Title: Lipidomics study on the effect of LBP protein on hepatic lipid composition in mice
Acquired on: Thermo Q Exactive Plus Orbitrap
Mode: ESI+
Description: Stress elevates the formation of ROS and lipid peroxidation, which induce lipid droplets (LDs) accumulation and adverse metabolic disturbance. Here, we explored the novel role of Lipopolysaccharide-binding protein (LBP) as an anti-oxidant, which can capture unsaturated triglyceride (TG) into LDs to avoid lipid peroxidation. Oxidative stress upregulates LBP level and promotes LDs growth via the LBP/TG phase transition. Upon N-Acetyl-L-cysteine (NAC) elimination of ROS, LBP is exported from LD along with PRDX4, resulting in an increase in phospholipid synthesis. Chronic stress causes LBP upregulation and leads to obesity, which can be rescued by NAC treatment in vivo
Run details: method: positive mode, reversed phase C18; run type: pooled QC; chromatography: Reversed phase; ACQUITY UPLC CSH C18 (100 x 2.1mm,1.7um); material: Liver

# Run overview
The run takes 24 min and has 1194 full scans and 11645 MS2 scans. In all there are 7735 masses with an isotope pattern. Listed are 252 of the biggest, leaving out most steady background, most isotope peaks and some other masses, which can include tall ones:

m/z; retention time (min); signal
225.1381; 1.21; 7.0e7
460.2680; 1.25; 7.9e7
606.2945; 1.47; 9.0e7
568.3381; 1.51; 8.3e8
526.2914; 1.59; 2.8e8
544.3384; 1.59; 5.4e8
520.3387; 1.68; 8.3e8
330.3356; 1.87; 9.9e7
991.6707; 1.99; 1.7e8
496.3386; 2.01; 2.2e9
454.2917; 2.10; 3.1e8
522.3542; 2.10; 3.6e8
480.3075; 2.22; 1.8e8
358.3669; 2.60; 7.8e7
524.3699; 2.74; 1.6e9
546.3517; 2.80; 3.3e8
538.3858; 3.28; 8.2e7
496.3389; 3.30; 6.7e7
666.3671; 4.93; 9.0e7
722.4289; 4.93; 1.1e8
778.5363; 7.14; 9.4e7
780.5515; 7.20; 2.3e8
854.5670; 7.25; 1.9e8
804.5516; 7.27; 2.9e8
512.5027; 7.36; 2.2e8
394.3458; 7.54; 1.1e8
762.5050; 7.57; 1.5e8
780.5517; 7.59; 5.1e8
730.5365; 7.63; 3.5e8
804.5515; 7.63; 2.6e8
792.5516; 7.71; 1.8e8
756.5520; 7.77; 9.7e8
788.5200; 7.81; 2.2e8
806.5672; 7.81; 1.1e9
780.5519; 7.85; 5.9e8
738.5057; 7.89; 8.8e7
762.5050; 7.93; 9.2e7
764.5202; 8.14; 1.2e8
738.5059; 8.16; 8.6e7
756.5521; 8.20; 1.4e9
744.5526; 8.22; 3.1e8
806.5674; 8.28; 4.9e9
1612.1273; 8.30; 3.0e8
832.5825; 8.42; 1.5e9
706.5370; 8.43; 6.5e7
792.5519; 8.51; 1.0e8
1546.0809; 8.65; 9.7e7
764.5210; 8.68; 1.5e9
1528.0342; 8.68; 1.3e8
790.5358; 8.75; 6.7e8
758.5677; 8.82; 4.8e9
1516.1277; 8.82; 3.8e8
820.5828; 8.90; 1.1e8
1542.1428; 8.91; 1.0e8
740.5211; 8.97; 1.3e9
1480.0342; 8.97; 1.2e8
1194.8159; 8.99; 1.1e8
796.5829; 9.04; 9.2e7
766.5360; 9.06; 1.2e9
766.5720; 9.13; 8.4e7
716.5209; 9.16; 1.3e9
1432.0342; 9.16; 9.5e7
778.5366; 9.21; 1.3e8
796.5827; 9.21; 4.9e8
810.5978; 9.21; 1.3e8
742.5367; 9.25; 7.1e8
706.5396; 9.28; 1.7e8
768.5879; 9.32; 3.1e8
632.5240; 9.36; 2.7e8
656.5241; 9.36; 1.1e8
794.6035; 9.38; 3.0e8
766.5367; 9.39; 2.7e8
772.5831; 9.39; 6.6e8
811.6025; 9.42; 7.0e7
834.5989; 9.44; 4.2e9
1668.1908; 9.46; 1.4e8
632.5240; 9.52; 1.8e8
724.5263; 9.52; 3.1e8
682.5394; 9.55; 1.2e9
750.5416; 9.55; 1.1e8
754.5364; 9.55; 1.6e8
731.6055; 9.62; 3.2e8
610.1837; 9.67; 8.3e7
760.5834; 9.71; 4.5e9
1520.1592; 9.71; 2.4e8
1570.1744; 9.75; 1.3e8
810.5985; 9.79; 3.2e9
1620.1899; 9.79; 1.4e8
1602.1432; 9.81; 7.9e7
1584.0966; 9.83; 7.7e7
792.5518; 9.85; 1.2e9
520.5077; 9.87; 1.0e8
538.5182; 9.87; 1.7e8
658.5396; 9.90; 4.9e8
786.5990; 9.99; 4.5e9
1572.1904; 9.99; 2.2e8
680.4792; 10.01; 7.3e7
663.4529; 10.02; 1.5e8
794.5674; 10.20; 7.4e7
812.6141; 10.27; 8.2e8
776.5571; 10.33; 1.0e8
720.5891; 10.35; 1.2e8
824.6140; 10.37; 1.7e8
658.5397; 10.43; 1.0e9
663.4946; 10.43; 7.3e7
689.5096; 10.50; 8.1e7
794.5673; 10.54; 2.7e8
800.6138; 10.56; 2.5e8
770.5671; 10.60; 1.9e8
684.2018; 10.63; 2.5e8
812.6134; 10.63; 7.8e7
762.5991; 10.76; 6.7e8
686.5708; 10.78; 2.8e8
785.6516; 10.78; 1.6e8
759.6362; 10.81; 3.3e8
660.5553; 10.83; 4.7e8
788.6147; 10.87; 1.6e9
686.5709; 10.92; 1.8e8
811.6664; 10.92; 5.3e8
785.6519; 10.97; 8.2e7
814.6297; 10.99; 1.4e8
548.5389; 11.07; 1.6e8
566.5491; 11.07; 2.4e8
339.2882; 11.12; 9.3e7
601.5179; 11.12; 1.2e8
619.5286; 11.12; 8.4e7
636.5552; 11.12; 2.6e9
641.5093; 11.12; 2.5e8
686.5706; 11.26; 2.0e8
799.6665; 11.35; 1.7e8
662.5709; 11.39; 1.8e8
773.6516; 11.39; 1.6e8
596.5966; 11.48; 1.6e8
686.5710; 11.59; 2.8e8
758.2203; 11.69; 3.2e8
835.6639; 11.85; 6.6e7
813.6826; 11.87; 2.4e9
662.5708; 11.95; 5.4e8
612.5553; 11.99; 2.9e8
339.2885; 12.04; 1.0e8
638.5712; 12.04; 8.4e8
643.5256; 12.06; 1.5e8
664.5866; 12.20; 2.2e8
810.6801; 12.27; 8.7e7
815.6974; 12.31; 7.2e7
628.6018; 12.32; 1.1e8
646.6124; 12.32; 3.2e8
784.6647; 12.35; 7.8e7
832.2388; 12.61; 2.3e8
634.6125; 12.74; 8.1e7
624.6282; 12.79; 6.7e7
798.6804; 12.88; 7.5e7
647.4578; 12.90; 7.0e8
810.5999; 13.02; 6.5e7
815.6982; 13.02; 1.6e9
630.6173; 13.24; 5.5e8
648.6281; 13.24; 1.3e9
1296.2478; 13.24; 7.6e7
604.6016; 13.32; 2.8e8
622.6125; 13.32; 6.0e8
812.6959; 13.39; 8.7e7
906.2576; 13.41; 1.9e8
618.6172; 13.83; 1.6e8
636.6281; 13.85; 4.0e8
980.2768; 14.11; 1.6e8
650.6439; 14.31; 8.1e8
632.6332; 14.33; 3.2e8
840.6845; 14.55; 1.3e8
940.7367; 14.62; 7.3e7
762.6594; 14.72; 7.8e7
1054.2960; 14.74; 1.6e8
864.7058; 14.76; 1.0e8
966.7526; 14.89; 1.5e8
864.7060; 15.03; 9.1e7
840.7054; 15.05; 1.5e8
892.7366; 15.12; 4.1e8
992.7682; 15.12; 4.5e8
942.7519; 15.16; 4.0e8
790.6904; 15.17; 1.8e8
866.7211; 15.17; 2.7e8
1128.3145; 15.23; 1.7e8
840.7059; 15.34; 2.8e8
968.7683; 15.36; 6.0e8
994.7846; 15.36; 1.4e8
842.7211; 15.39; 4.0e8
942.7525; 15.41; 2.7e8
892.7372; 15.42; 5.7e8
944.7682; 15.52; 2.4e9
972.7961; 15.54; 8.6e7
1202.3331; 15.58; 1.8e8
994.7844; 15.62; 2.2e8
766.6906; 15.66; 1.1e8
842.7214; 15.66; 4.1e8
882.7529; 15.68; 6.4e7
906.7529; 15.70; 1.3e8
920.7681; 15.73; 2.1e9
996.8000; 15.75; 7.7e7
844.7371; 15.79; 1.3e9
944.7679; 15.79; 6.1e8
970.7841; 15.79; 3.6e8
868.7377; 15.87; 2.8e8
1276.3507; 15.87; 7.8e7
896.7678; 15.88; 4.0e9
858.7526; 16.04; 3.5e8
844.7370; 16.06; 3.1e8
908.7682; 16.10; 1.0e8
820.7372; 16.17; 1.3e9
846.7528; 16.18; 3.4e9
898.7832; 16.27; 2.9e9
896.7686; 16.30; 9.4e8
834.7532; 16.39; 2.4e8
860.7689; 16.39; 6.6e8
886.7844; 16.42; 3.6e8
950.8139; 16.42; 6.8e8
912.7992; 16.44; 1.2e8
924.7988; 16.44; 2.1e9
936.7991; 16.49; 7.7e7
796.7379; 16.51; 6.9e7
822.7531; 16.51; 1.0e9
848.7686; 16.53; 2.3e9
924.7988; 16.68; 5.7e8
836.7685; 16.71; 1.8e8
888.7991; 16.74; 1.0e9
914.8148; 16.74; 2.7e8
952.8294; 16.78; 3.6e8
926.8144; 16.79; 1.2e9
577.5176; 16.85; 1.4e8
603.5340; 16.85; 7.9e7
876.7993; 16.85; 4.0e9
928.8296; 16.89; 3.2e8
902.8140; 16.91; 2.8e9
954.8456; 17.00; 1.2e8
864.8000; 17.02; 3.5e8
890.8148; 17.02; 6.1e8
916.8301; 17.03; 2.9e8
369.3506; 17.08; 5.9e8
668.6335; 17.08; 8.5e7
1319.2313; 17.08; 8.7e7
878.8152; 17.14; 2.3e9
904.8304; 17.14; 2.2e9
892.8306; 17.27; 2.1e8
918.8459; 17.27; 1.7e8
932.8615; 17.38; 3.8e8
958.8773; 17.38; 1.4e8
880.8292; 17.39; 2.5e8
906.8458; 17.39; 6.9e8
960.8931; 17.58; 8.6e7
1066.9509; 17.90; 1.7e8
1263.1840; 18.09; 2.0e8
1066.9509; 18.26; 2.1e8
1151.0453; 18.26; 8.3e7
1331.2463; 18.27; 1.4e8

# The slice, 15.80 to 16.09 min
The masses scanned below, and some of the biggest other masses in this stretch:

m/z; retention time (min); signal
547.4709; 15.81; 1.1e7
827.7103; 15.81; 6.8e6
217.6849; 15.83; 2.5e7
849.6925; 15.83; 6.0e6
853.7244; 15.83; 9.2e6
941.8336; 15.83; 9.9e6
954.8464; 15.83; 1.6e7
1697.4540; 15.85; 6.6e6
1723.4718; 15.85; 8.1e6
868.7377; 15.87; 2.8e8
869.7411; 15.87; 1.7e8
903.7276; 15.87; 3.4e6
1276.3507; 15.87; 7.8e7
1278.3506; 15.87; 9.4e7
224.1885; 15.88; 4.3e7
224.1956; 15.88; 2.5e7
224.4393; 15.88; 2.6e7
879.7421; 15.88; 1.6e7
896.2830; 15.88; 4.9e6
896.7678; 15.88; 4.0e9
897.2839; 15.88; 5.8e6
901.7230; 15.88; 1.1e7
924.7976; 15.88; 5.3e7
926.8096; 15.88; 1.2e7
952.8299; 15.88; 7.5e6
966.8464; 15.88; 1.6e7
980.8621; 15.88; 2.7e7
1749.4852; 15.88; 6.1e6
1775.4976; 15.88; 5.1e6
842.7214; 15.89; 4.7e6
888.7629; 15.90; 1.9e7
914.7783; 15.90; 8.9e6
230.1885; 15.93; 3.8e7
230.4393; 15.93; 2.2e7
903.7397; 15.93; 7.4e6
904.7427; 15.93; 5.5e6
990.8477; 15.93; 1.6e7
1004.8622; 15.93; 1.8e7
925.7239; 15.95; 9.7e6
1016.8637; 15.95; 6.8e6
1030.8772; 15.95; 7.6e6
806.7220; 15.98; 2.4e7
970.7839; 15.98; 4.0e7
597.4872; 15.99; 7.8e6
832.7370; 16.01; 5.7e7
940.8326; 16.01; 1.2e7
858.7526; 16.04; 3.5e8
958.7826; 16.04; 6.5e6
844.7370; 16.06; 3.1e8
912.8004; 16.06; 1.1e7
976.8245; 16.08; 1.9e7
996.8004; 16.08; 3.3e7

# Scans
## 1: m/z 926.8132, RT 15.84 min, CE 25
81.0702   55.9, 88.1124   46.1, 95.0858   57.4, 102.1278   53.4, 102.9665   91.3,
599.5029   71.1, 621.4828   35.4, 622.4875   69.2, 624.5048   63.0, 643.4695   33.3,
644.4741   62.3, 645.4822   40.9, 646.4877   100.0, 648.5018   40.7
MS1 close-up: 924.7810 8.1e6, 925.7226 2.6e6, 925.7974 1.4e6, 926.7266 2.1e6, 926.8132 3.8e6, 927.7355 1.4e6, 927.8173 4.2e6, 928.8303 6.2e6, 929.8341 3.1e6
Best ion formula, uncertain: C59H108NO6+. This scan alone may not settle the call.

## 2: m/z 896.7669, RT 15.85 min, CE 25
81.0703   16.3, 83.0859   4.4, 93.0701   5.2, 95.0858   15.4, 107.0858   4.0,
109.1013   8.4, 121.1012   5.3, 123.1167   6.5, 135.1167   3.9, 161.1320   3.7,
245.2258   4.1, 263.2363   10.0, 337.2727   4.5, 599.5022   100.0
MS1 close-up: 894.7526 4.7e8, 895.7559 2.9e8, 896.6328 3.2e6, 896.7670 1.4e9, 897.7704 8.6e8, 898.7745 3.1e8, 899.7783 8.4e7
Fragments: 599.5022 C39H67O4+, 81.0703 C6H9+. Lipid: TG 54:6 (C57H98O6, [M+NH4]+).

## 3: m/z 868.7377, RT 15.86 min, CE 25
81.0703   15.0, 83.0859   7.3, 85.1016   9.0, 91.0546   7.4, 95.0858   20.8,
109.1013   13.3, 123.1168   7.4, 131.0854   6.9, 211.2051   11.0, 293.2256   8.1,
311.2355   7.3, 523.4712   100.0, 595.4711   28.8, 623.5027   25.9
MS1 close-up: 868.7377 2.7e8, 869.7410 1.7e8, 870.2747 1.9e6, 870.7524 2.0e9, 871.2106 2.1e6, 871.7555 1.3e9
Peaks explained: 623.5027 C41H67O4+, 595.4711 C39H63O4+, 523.4712 C33H63O4+, 109.1013 C8H13+, 95.0858 C7H11+, 81.0703 C6H9+. triacylglycerol; TG 52:6; C55H94O6; [M+NH4]+.

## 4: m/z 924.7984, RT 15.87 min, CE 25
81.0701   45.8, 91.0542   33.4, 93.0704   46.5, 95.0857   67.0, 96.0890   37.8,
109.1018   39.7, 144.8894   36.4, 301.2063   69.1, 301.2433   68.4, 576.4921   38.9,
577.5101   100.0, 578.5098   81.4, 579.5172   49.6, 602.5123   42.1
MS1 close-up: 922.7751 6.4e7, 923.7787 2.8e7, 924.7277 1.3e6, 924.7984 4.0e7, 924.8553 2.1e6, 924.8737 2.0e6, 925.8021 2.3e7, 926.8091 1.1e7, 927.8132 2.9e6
Assigned product ions: 579.5172 C40H67O2+, 95.0857 C7H11+, 93.0704 C7H9+. Best ion formula, uncertain: C59H106NO6+.

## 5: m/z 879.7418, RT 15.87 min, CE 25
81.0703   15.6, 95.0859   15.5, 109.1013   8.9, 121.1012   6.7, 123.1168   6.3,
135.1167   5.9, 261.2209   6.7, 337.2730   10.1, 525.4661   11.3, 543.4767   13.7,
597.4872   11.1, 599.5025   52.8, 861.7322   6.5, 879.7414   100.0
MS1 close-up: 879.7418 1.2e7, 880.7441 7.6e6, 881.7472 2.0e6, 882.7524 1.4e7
Elutes with scan 2, and together they fit one molecule, C57H98O6, as [M+NH4]+ there and [M+H]+ here. So this ion is probably C57H99O6+.

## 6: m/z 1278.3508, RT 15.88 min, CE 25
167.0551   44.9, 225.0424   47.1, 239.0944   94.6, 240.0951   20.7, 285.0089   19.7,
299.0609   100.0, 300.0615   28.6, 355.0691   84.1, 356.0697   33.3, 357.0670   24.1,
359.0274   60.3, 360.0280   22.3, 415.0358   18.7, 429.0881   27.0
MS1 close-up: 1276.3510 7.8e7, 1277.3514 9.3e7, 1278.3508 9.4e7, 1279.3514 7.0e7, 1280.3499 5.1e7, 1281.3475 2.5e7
Reads as siloxane background ion.

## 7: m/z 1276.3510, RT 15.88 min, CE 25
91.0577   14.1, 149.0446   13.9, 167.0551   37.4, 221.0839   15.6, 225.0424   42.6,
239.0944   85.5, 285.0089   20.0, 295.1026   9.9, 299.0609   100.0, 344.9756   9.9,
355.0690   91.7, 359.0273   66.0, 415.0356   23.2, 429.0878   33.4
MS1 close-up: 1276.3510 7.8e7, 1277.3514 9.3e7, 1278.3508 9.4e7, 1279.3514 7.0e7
Reads as siloxane background ion.

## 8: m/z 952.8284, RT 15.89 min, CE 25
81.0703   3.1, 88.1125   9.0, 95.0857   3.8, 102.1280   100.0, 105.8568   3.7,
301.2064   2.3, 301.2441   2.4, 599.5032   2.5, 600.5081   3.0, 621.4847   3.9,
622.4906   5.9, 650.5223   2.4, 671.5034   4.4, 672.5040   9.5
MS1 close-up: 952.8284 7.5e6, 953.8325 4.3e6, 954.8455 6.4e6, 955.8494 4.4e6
Ion formula C61H110NO6+; adduct and structure open.

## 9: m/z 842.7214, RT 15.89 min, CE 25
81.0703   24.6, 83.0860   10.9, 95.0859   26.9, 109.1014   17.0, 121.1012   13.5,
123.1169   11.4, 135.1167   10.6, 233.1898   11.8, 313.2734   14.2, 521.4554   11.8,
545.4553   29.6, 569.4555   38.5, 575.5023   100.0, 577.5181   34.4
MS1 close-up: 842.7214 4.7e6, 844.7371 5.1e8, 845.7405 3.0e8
Assigned ions: 575.5023 C37H67O4+, 569.4555 C37H61O4+. Lipid: TG 50:5 (C53H92O6, [M+NH4]+).

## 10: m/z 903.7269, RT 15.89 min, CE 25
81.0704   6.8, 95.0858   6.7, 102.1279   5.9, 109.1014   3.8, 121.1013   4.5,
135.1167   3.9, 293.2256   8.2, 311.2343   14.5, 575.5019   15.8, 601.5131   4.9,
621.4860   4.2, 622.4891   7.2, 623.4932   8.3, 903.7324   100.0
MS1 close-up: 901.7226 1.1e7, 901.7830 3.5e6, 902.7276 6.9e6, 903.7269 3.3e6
Best ion formula, uncertain: C57H98NaO6+. The selected precursor is its M+2 isotope peak.

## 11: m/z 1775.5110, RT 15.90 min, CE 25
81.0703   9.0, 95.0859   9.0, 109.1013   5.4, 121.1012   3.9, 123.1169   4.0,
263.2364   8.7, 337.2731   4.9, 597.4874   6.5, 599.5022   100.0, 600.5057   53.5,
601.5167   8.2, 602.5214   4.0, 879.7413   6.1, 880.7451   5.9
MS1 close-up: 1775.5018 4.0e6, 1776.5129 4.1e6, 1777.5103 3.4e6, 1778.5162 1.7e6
Elutes with scan 2, and together they fit one molecule, C57H98O6, as [M+NH4]+ there and [2M+NH4]+ here. That would make the ion C114H200NO12+.

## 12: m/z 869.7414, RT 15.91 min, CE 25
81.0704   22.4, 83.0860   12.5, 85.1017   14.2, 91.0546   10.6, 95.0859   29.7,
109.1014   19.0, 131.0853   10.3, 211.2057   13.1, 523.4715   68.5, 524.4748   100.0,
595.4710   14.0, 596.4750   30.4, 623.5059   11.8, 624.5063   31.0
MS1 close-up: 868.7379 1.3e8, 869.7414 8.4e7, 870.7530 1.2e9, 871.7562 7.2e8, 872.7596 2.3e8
Ion formula C55H98NO6+; adduct and structure open. Likely class: Glycerolipids. The selected precursor is its M+1 isotope peak.

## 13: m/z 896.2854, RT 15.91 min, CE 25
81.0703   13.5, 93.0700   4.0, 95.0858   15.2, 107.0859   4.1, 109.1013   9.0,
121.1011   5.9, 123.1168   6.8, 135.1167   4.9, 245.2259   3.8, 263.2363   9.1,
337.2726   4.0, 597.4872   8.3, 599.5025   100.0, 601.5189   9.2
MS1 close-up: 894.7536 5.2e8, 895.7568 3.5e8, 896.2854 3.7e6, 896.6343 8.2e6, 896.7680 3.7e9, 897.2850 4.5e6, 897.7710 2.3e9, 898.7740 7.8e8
Fragments with one fitting formula: 123.1168 C9H15+, 121.1011 C9H13+, 109.1013 C8H13+, 95.0858 C7H11+, 81.0703 C6H9+. The spectrum may be mixed.

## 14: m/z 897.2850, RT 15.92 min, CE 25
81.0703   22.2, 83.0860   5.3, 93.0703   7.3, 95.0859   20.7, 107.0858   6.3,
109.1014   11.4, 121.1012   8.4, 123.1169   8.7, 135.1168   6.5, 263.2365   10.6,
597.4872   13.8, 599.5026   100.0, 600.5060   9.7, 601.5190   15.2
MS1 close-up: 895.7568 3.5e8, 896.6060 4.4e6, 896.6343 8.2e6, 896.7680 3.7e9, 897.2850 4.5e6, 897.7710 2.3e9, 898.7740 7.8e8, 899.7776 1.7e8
Fragments with one fitting formula: 123.1169 C9H15+, 121.1012 C9H13+, 109.1014 C8H13+, 95.0859 C7H11+, 81.0703 C6H9+. The spectrum may be mixed.

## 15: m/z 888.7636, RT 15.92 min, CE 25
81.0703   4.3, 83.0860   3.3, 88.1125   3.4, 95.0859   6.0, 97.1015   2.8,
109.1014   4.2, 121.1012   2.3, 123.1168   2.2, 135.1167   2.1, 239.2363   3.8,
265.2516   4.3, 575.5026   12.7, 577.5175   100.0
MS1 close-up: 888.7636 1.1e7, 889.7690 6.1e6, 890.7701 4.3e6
Assigned ions: 577.5175 C37H69O4+, 575.5026 C37H67O4+, 109.1014 C8H13+, 95.0859 C7H11+, 81.0703 C6H9+. Best ion formula, uncertain: C55H102NO7+.

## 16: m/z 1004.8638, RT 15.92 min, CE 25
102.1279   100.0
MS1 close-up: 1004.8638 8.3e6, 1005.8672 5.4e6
Best ion formula, uncertain: C65H114NO6+. This scan alone may not settle the call.

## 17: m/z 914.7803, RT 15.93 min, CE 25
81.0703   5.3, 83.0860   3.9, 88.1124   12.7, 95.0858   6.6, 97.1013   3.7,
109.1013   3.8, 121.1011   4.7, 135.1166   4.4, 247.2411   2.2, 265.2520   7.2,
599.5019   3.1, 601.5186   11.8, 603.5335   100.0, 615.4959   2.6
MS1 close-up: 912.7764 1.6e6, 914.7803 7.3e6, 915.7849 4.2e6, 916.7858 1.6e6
Fragments: 603.5335 C39H71O4+, 601.5186 C39H69O4+, 265.2520 C18H33O+. Best ion formula, uncertain: C57H104NO7+.

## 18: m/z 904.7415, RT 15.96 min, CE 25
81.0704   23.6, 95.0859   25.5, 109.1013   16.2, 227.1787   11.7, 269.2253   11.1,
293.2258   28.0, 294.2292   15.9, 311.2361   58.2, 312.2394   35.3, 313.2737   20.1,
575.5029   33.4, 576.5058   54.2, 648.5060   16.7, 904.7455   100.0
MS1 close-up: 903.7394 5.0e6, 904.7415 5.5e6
Best ion formula, uncertain: C59H99O6+.

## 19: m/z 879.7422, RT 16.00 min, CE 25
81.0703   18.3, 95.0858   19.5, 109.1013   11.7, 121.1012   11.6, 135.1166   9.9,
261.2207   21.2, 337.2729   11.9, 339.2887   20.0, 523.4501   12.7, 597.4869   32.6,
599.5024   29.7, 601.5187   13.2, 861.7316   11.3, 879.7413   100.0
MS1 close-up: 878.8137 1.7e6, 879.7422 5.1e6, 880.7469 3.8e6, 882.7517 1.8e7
Appears at about the same time as scan 2, and together they fit one molecule, C57H98O6, as [M+NH4]+ there and [M+H]+ here. The ion is then C57H99O6+.

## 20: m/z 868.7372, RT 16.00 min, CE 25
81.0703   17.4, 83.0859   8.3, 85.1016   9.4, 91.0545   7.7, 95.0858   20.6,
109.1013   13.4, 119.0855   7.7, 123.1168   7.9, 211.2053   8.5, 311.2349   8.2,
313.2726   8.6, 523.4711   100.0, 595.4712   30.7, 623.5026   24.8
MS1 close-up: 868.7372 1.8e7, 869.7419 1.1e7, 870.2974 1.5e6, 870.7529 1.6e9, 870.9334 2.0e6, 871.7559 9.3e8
Fragment formulas: 595.4712 C39H63O4+, 523.4711 C33H63O4+. Level 3: TG 52:6 | C55H94O6 | [M+NH4]+.

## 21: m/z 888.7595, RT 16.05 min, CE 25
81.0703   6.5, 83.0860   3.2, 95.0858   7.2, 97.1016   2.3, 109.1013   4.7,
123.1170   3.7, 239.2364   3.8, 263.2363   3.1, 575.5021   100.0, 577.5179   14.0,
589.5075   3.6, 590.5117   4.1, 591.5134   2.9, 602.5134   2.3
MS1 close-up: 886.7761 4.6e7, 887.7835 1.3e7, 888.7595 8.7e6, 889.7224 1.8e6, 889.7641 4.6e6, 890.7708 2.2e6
Peaks explained: 577.5179 C37H69O4+, 575.5021 C37H67O4+, 95.0858 C7H11+. Best ion formula, uncertain: C55H102NO7+.

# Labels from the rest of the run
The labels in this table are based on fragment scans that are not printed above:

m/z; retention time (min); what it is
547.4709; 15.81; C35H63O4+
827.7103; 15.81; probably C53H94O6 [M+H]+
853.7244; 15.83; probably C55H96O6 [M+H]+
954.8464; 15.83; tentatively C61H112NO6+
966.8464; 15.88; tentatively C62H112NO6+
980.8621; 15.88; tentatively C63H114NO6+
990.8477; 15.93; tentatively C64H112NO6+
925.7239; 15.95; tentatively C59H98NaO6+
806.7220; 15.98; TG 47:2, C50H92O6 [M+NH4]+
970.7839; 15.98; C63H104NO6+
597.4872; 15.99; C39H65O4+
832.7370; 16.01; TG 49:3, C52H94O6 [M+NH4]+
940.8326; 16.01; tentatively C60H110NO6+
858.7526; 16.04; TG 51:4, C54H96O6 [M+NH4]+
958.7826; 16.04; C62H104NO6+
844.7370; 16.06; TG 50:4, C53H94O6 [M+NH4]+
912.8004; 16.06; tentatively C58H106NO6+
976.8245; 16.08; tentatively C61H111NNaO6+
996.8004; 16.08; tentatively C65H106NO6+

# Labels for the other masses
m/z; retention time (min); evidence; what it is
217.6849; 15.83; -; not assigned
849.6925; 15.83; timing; probably [M+Na]+ of the molecule that gives 827.7103 (C53H94O6)
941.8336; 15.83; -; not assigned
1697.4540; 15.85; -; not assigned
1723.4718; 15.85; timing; probably [2M+NH4]+ of the molecule that gives 853.7244 (C55H96O6)
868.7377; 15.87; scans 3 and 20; TG 52:6, C55H94O6 [M+NH4]+
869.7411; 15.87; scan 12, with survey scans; probably an isotope peak of 868.7377
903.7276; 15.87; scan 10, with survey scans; probably an isotope peak of 901.7230
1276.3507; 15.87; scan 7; probably a siloxane background ion
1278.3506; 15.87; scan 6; probably a siloxane background ion
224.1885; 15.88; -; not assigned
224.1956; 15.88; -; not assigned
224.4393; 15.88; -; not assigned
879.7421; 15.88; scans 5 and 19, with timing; probably [M+H]+ of the molecule that gives 896.7678 (TG 54:6)
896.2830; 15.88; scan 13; not assigned
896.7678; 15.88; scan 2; TG 54:6, C57H98O6 [M+NH4]+
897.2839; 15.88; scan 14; not assigned
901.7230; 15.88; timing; probably [M+Na]+ of the molecule that gives 896.7678 (TG 54:6)
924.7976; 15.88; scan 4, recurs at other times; tentatively C59H106NO6+ (perhaps background, or a peak's tail)
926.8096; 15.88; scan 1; tentatively C59H108NO6+
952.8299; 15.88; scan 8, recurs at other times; C61H110NO6+ (perhaps background, or a peak's tail)
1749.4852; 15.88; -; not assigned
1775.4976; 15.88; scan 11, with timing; probably [2M+NH4]+ of the molecule that gives 896.7678 (TG 54:6)
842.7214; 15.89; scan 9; TG 50:5, C53H92O6 [M+NH4]+
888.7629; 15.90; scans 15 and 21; tentatively C55H102NO7+
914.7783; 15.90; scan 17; tentatively C57H104NO7+
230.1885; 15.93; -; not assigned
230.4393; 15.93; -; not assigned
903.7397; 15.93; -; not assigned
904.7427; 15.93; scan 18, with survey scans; probably an isotope peak of 903.7397
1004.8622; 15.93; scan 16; tentatively C65H114NO6+
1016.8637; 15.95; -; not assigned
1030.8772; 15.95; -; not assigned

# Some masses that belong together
- At 15.81 min, 2 masses probably come from one molecule, C53H94O6: 827.7103 [M+H]+ and 849.6925 [M+Na]+.
- At 15.83 min, 2 masses probably come from one molecule, C55H96O6: 853.7244 [M+H]+ and 1723.4718 [2M+NH4]+.
- At 15.88 min, 4 masses probably come from one molecule, TG 54:6 (C57H98O6): 896.7678 [M+NH4]+, 879.7421 [M+H]+, 901.7230 [M+Na]+ and 1775.4976 [2M+NH4]+.